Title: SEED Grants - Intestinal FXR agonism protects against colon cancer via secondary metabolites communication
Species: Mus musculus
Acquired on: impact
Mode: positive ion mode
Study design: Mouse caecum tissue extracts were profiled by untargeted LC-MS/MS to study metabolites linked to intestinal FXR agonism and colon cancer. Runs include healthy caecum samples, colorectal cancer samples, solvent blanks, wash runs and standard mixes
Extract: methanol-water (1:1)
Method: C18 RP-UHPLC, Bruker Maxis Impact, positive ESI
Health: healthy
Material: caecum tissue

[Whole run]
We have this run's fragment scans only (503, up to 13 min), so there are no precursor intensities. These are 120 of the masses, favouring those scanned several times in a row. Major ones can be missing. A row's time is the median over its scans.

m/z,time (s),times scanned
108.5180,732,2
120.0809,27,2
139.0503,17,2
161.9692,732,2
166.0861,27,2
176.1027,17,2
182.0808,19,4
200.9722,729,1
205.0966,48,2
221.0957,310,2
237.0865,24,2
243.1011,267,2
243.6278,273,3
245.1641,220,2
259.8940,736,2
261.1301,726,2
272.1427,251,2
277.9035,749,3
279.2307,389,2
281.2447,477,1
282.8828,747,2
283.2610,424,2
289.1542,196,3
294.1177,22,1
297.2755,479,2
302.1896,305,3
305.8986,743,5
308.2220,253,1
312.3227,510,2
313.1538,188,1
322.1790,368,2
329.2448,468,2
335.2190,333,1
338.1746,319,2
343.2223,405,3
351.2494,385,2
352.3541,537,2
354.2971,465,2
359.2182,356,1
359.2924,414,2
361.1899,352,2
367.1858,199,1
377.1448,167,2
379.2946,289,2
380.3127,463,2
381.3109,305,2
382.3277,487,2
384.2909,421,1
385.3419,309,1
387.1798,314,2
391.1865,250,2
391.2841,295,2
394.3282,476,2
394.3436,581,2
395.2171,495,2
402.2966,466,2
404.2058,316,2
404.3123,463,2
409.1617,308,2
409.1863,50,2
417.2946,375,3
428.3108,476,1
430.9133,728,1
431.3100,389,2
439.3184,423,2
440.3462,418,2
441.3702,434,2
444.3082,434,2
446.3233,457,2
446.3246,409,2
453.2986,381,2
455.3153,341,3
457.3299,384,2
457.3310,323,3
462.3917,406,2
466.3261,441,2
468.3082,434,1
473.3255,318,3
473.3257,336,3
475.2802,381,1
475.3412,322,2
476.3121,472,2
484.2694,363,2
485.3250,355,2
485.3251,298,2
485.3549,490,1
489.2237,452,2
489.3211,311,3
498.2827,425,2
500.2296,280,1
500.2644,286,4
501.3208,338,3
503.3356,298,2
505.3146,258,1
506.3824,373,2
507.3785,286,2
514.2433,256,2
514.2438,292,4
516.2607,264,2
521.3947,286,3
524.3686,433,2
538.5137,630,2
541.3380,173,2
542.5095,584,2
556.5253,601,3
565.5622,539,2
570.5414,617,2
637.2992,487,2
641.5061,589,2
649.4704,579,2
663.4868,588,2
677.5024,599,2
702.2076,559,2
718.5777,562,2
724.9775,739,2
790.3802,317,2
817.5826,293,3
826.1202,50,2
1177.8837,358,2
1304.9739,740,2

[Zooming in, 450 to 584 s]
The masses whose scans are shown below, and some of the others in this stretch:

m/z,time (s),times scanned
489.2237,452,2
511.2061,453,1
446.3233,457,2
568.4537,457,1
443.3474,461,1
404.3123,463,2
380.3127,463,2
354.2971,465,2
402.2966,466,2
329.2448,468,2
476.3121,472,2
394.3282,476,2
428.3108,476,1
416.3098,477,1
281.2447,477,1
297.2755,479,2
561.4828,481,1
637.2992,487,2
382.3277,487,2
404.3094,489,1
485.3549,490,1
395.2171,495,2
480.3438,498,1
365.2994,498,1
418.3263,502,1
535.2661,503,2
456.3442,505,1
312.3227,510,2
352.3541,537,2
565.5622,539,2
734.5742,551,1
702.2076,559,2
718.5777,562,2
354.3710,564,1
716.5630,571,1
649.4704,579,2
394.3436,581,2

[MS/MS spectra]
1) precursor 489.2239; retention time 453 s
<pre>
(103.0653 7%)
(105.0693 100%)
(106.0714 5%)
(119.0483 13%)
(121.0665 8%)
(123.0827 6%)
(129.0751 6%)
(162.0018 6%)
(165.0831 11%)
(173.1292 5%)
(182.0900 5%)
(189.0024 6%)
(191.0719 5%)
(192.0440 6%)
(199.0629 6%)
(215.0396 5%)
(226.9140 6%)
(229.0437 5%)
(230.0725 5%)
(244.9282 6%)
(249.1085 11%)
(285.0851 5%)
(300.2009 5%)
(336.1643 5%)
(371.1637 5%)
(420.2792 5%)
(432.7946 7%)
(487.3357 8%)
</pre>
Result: Best ion formula, uncertain: C30H33O6+. Another ion of the same compound would help confirm this. (p = 0.76).
Peaks: 105.0693 = C8H9+; 119.0483 = C8H7O+; 191.0719 = C11H11O3+; 371.1637 = C25H23O3+

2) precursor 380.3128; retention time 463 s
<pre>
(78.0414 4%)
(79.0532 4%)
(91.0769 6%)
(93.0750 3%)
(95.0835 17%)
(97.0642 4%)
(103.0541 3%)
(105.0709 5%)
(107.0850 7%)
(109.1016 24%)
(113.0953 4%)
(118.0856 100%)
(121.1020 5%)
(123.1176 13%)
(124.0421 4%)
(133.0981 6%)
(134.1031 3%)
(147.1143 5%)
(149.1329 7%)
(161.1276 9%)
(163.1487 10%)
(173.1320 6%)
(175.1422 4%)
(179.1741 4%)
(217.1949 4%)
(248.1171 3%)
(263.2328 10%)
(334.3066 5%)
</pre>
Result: Tentatively the lipid FA 18:2 amide of norvaline (C23H41NO3, [M+H]+). (p = 0.53).
Peaks: 79.0532 = C6H7+; 91.0769 = C4H11O2+; 95.0835 = C7H11+; 105.0709 = C8H9+; 107.0850 = C8H11+; 109.1016 = C8H13+; 118.0856 = C5H12NO2+; 121.1020 = C9H13+; 123.1176 = C9H15+; 149.1329 = C11H17+; 163.1487 = C12H19+; 173.1320 = C13H17+; 334.3066 = C22H40NO+ (loss of CH2O2)

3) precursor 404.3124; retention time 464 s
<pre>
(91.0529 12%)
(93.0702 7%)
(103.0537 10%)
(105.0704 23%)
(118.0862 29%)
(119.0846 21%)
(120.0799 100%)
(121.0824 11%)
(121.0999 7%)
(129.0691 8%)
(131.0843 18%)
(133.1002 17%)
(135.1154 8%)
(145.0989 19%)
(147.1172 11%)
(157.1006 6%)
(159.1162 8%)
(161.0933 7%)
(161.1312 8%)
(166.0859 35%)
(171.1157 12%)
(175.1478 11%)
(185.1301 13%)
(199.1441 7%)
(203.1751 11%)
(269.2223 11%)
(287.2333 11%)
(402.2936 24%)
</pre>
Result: [M+H]+ of C25H41NO3; a weak lead is Phe-C16:0, CCCCCCCCCCCCCCCC(=O)NC(Cc1ccccc1)C(=O)O or something close to it. This scan alone may not settle the call. (p = 0.55).
Candidates for C25H41NO3 [M+H]+, with the chance of each: Phe-C16:0, CCCCCCCCCCCCCCCC(=O)NC(Cc1ccccc1)C(=O)O (0.38); something else (0.62)
Peaks: 91.0529 = C7H7+; 93.0702 = C7H9+; 103.0537 = C8H7+; 105.0704 = C8H9+; 118.0862 = C5H12NO2+; 119.0846 = C9H11+; 120.0799 = C8H10N+; 121.0999 = C9H13+; 129.0691 = C10H9+; 131.0843 = C10H11+; 133.1002 = C10H13+; 135.1154 = C10H15+; 147.1172 = C11H15+; 157.1006 = C12H13+; 159.1162 = C12H15+; 161.1312 = C12H17+; 166.0859 = C9H12NO2+; 171.1157 = C13H15+; 175.1478 = C13H19+; 185.1301 = C14H17+; 287.2333 = C20H31O+

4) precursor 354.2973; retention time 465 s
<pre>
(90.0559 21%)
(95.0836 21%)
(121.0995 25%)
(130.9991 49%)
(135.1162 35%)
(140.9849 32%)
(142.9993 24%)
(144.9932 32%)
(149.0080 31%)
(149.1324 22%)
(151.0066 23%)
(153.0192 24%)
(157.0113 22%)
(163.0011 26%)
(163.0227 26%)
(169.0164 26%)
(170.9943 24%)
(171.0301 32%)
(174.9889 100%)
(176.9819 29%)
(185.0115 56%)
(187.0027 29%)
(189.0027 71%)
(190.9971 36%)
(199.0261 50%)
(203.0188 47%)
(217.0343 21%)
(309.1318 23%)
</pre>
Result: Best ion formula, uncertain: C21H40NO3+. This scan alone may not settle the call. Some main peaks are unassigned, so the spectrum may be mixed.

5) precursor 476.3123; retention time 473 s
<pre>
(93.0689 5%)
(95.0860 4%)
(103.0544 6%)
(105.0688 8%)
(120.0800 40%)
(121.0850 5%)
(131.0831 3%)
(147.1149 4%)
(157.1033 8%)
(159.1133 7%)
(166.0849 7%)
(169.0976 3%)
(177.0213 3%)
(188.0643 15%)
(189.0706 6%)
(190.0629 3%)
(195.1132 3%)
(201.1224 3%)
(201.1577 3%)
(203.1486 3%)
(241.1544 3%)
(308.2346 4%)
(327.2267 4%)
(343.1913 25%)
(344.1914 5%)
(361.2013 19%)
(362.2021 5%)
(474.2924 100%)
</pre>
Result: Ion formula C31H42NO3+; adduct and structure open. This scan alone may not settle the call.

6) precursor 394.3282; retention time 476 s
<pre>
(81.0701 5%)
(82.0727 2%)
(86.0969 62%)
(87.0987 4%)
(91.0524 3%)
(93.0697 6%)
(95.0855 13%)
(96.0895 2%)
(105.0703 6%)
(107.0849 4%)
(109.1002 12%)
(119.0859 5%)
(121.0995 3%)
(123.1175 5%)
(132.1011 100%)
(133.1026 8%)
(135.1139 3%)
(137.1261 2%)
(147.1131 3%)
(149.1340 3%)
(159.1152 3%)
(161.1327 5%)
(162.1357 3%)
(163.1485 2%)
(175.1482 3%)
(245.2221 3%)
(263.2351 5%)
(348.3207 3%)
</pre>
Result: Tentatively the lipid FA 18:2 amide of leucine (C24H43NO3, [M+H]+). (p = 0.63).
Peaks: 81.0701 = C6H9+; 86.0969 = C5H12N+; 93.0697 = C7H9+; 95.0855 = C7H11+; 105.0703 = C8H9+; 109.1002 = C8H13+; 119.0859 = C9H11+; 123.1175 = C9H15+; 132.1011 = C6H14NO2+; 161.1327 = C12H17+; 263.2351 = C18H31O+

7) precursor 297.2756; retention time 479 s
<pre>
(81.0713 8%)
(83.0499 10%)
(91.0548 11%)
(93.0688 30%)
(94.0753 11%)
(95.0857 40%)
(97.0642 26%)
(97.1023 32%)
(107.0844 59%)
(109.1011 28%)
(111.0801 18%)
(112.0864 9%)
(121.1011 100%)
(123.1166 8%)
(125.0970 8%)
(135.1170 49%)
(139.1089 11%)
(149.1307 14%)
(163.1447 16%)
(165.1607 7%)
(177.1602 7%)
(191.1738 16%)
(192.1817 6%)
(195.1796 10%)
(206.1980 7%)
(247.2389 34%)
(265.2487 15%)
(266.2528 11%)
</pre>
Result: Probably FA 18:1 methyl ester, C19H36O2, as [M+H]+. (p = 0.88).
Peaks: 81.0713 = C6H9+; 83.0499 = C5H7O+; 91.0548 = C7H7+; 93.0688 = C7H9+; 95.0857 = C7H11+; 97.0642 = C6H9O+; 97.1023 = C7H13+; 107.0844 = C8H11+; 109.1011 = C8H13+; 111.0801 = C7H11O+; 121.1011 = C9H13+; 123.1166 = C9H15+; 125.0970 = C8H13O+; 135.1170 = C10H15+; 149.1307 = C11H17+; 247.2389 = C18H31+

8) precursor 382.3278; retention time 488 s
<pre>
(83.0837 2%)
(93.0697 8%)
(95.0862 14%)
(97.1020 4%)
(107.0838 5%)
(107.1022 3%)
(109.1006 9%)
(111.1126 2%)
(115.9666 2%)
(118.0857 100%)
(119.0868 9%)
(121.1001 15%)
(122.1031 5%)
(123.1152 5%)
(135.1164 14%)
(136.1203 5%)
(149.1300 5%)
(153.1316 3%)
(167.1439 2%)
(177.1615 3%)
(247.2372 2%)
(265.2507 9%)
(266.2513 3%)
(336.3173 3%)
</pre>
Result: Tentatively the lipid FA 18:1 amide of norvaline (C23H43NO3, [M+H]+). (p = 0.56).
Peaks: 93.0697 = C7H9+; 95.0862 = C7H11+; 97.1020 = C7H13+; 107.0838 = C8H11+; 109.1006 = C8H13+; 118.0857 = C5H12NO2+; 121.1001 = C9H13+; 123.1152 = C9H15+; 135.1164 = C10H15+; 265.2507 = C18H33O+

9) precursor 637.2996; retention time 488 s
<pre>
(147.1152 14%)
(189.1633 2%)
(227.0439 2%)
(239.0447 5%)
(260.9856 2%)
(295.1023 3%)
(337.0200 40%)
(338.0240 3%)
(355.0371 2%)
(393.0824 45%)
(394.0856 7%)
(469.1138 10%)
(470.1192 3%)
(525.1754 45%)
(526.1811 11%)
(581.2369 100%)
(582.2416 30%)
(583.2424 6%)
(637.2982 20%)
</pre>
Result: Best ion formula, uncertain: C33H51O8P2+. (p = 0.58).
Candidates for C33H50O8P2 [M+H]+, with the chance of each: CC(C)(C)c1ccc(OP2(=O)OCC3(CO2)COP(=O)(Oc2ccc(C(C)(C)C)cc2C(C)(C)C)OC3)c(C(C)(C)C)c1 (0.47); something else (0.53)
Peaks: 147.1152 = C11H15+; 393.0824 = C15H23O8P2+; 469.1138 = C21H27O8P2+; 525.1754 = C25H35O8P2+; 581.2369 = C29H43O8P2+ (loss of C4H8); 637.2982 = C33H51O8P2+ precursor

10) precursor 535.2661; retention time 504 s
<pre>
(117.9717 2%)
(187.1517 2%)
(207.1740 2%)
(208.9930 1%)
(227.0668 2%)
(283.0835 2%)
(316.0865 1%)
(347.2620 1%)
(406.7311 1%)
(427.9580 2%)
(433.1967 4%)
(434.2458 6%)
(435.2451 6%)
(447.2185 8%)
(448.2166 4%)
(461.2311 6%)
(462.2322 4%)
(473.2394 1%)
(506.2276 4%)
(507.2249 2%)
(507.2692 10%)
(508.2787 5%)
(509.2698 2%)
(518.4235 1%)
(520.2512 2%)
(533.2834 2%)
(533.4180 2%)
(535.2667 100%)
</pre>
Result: Best ion formula, uncertain: C33H35N4O3+. This scan alone may not settle the call. (p = 0.75).
Peaks: 207.1740 = C14H23O+; 433.1967 = C28H25N4O+; 435.2451 = C30H31N2O+; 447.2185 = C29H27N4O+ (loss of C4H8O2); 461.2311 = C30H29N4O+ (loss of C3H6O2); 507.2692 = C32H35N4O2+ (loss of CO); 535.2667 = C33H35N4O3+ precursor

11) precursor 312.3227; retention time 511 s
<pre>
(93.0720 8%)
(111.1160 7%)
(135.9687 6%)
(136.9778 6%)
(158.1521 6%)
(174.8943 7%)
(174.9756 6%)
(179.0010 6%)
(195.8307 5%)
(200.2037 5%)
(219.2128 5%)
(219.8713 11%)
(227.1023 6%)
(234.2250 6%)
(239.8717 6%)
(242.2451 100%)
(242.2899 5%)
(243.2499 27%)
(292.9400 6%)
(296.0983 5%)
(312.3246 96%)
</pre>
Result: Best ion formula, uncertain: C20H42NO+. (p = 0.66).
Candidates for C20H41NO [M+H]+, with the chance of each: amylamine-C15:0, CCCCCCCCCCCCCCC(=O)NCCCCC (0.13); something else (0.87)
Peaks: 111.1160 = C8H15+; 158.1521 = C9H20NO+; 242.2451 = C15H32NO+ (loss of C5H10); 312.3246 = C20H42NO+ precursor

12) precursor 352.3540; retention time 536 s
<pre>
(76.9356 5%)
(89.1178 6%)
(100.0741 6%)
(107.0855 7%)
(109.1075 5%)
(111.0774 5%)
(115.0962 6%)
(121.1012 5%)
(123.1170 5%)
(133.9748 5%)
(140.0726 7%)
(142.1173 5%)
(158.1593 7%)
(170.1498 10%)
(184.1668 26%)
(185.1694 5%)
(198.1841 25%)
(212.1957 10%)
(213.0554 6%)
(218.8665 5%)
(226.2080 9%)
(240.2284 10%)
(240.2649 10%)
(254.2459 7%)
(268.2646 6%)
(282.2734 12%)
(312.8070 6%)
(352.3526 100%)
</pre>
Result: Best ion formula, uncertain: C23H46NO+.

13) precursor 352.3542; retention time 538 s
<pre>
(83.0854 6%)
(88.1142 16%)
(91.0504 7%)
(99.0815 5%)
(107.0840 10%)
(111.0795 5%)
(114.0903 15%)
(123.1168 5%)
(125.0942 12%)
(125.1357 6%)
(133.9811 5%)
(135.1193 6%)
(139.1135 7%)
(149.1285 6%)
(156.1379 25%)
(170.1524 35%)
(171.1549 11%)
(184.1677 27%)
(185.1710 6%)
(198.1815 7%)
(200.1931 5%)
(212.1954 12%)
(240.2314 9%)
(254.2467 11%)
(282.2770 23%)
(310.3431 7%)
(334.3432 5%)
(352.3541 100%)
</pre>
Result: Likely amylamine-C18:1, CCCCCCCCC=CCCCCCCCC(=O)NCCCCC or a close isomer (C23H45NO, [M+H]+). (p = 0.76).
Candidates for C23H45NO [M+H]+, with the chance of each: amylamine-C18:1, CCCCCCCCC=CCCCCCCCC(=O)NCCCCC (0.47); something else (0.53)
Peaks: 83.0854 = C6H11+; 99.0815 = C6H11O+; 107.0840 = C8H11+; 111.0795 = C7H11O+; 114.0903 = C6H12NO+; 123.1168 = C9H15+; 125.0942 = C8H13O+; 156.1379 = C9H18NO+; 170.1524 = C10H20NO+; 184.1677 = C11H22NO+; 240.2314 = C15H30NO+; 254.2467 = C16H32NO+ (loss of C7H14); 282.2770 = C18H36NO+ (loss of C5H10); 310.3431 = C21H44N+ (loss of C2H2O); 334.3432 = C23H44N+ (loss of H2O); 352.3541 = C23H46NO+ precursor

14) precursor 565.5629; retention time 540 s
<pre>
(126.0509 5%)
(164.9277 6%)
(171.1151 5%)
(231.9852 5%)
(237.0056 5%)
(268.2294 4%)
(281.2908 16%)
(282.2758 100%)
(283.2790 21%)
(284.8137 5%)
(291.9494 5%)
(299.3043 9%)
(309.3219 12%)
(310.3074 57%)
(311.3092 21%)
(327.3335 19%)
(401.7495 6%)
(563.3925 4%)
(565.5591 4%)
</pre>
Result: Likely N-[2-(hexadecanoylamino)ethyl]octadecanamide, CCCCCCCCCCCCCCCCCC(=O)NCCNC(=O)CCCCCCCCCCCCCCC or a close isomer (C36H72N2O2, [M+H]+). (p = 0.74). Likely class: Fatty Acyls. This scan alone may not settle the call.
Peaks: 171.1151 = C13H15+; 282.2758 = C18H36NO+; 299.3043 = C18H39N2O+; 310.3074 = C20H40NO+; 327.3335 = C20H43N2O+; 565.5591 = C36H73N2O2+ precursor

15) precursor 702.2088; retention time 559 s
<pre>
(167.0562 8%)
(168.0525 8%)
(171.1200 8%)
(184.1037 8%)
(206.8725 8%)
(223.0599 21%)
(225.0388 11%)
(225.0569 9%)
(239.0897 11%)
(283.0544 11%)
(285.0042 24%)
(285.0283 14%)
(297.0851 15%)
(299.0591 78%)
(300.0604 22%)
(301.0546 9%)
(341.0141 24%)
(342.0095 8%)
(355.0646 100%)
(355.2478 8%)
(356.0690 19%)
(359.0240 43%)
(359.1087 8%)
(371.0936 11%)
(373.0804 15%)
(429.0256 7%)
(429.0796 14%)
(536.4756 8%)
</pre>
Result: Reads as siloxane background ion. (p = 0.95)

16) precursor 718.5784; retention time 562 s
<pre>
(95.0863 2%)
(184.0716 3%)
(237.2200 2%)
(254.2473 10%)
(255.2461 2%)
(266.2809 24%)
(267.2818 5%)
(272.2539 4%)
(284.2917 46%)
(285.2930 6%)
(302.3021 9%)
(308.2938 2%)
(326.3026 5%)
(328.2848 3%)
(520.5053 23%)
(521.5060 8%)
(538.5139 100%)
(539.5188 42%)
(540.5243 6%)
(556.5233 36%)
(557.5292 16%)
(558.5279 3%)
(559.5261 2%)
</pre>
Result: Probably HexCer 34:0;O3, C40H79NO9, as [M+H]+. (p = 0.76).
Peaks: 254.2473 = C16H32NO+; 266.2809 = C18H36N+; 284.2917 = C18H38NO+; 302.3021 = C18H40NO2+; 326.3026 = C20H40NO2+; 520.5053 = C34H66NO2+; 538.5139 = C34H68NO3+; 556.5233 = C34H70NO4+

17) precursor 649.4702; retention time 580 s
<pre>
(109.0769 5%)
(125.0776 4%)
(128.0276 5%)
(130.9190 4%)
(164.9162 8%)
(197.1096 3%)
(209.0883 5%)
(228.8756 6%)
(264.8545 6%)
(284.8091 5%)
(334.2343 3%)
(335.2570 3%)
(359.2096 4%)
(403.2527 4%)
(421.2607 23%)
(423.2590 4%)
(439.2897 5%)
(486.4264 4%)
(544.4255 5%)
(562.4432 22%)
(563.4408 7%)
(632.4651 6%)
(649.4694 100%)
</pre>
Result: Ion formula C35H66N2NaO7+; adduct and structure open. (p = 0.97). Likely class: Carboxylic acids and derivatives. This scan alone may not settle the call.
Peaks: 109.0769 = C6H9N2+; 209.0883 = C8H14N2NaO3+; 544.4255 = C30H58NO7+; 649.4694 = C35H66N2NaO7+ precursor

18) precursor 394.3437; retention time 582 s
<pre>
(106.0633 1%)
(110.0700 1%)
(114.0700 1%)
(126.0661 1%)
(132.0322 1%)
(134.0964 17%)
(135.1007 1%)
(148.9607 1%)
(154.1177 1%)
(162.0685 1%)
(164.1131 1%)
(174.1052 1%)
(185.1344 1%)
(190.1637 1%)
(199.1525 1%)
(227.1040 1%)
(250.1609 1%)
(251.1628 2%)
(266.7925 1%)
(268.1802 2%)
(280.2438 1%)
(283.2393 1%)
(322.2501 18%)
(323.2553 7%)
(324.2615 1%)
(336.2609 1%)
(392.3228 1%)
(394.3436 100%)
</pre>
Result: [M+H]+ of C28H43N, probably DODPA, CC(C)(C)CC(C)(C)c1ccc(Nc2ccc(C(C)(C)CC(C)(C)C)cc2)cc1. (p = 0.72). Likely class: Benzene and substituted derivatives. This scan alone may not settle the call.
Candidates for C28H43N [M+H]+, with the chance of each: DODPA, CC(C)(C)CC(C)(C)c1ccc(Nc2ccc(C(C)(C)CC(C)(C)C)cc2)cc1 (0.72); CCC(C)CC(C)(C)c1ccc(Nc2ccc(C(C)(C)CC(C)(C)C)cc2)cc1 (0.05); something else (0.23)
Peaks: 134.0964 = C9H12N+; 322.2501 = C23H32N+ (*C(C)(C)c1ccc(Nc2ccc(C(C)(C)CC(C)(C)C)cc2)cc1); 394.3436 = C28H44N+ precursor

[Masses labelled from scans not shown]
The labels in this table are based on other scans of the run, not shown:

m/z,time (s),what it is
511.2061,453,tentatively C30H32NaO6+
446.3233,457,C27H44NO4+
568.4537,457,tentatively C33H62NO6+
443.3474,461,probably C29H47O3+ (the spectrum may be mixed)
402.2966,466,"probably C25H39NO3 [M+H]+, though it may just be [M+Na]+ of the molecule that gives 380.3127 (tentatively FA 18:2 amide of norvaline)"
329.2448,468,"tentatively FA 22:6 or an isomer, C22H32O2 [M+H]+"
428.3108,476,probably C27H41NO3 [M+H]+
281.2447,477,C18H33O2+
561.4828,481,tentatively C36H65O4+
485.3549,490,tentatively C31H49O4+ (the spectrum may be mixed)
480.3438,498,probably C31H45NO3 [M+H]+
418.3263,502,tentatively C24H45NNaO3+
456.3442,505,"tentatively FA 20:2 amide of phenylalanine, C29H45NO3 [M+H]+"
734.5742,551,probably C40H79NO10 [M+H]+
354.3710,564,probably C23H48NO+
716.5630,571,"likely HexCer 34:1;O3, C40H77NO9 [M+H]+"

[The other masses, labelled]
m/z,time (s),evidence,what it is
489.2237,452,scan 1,tentatively C30H33O6+
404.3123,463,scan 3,"tentatively Phe-C16:0 or an isomer, C25H41NO3 [M+H]+"
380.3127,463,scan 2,"tentatively FA 18:2 amide of norvaline, C23H41NO3 [M+H]+"
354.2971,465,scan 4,tentatively C21H40NO3+ (the spectrum may be mixed)
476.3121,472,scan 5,probably C31H42NO3+
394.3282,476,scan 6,"tentatively FA 18:2 amide of leucine, C24H43NO3 [M+H]+"
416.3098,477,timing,probably [M+Na]+ of the molecule that gives 394.3282 (tentatively FA 18:2 amide of leucine)
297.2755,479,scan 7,"likely FA 18:1 methyl ester, C19H36O2 [M+H]+"
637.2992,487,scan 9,tentatively C33H51O8P2+
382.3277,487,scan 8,"tentatively FA 18:1 amide of norvaline, C23H43NO3 [M+H]+"
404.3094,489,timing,probably [M+Na]+ of the molecule that gives 382.3277 (tentatively FA 18:1 amide of norvaline)
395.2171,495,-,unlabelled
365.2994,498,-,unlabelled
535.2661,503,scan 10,tentatively C33H35N4O3+
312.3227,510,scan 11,tentatively C20H42NO+
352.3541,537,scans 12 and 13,"likely amylamine-C18:1 or an isomer, C23H45NO [M+H]+, usually a lab contaminant"
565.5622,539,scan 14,"likely N-[2-(hexadecanoylamino)ethyl]octadecanamide or an isomer, C36H72N2O2 [M+H]+, usually a lab contaminant"
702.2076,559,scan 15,probably a siloxane background ion
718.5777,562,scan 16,"likely HexCer 34:0;O3, C40H79NO9 [M+H]+"
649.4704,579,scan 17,probably C35H66N2NaO7+
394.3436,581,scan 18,"likely DODPA, C28H43N [M+H]+, usually a lab contaminant"

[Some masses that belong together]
- At 476 s, 2 masses probably come from one molecule, tentatively FA 18:2 amide of leucine (C24H43NO3): 394.3282 [M+H]+ and 416.3098 [M+Na]+.
- At 487 s, 2 masses probably come from one molecule, tentatively FA 18:1 amide of norvaline (C23H43NO3): 382.3277 [M+H]+ and 404.3094 [M+Na]+.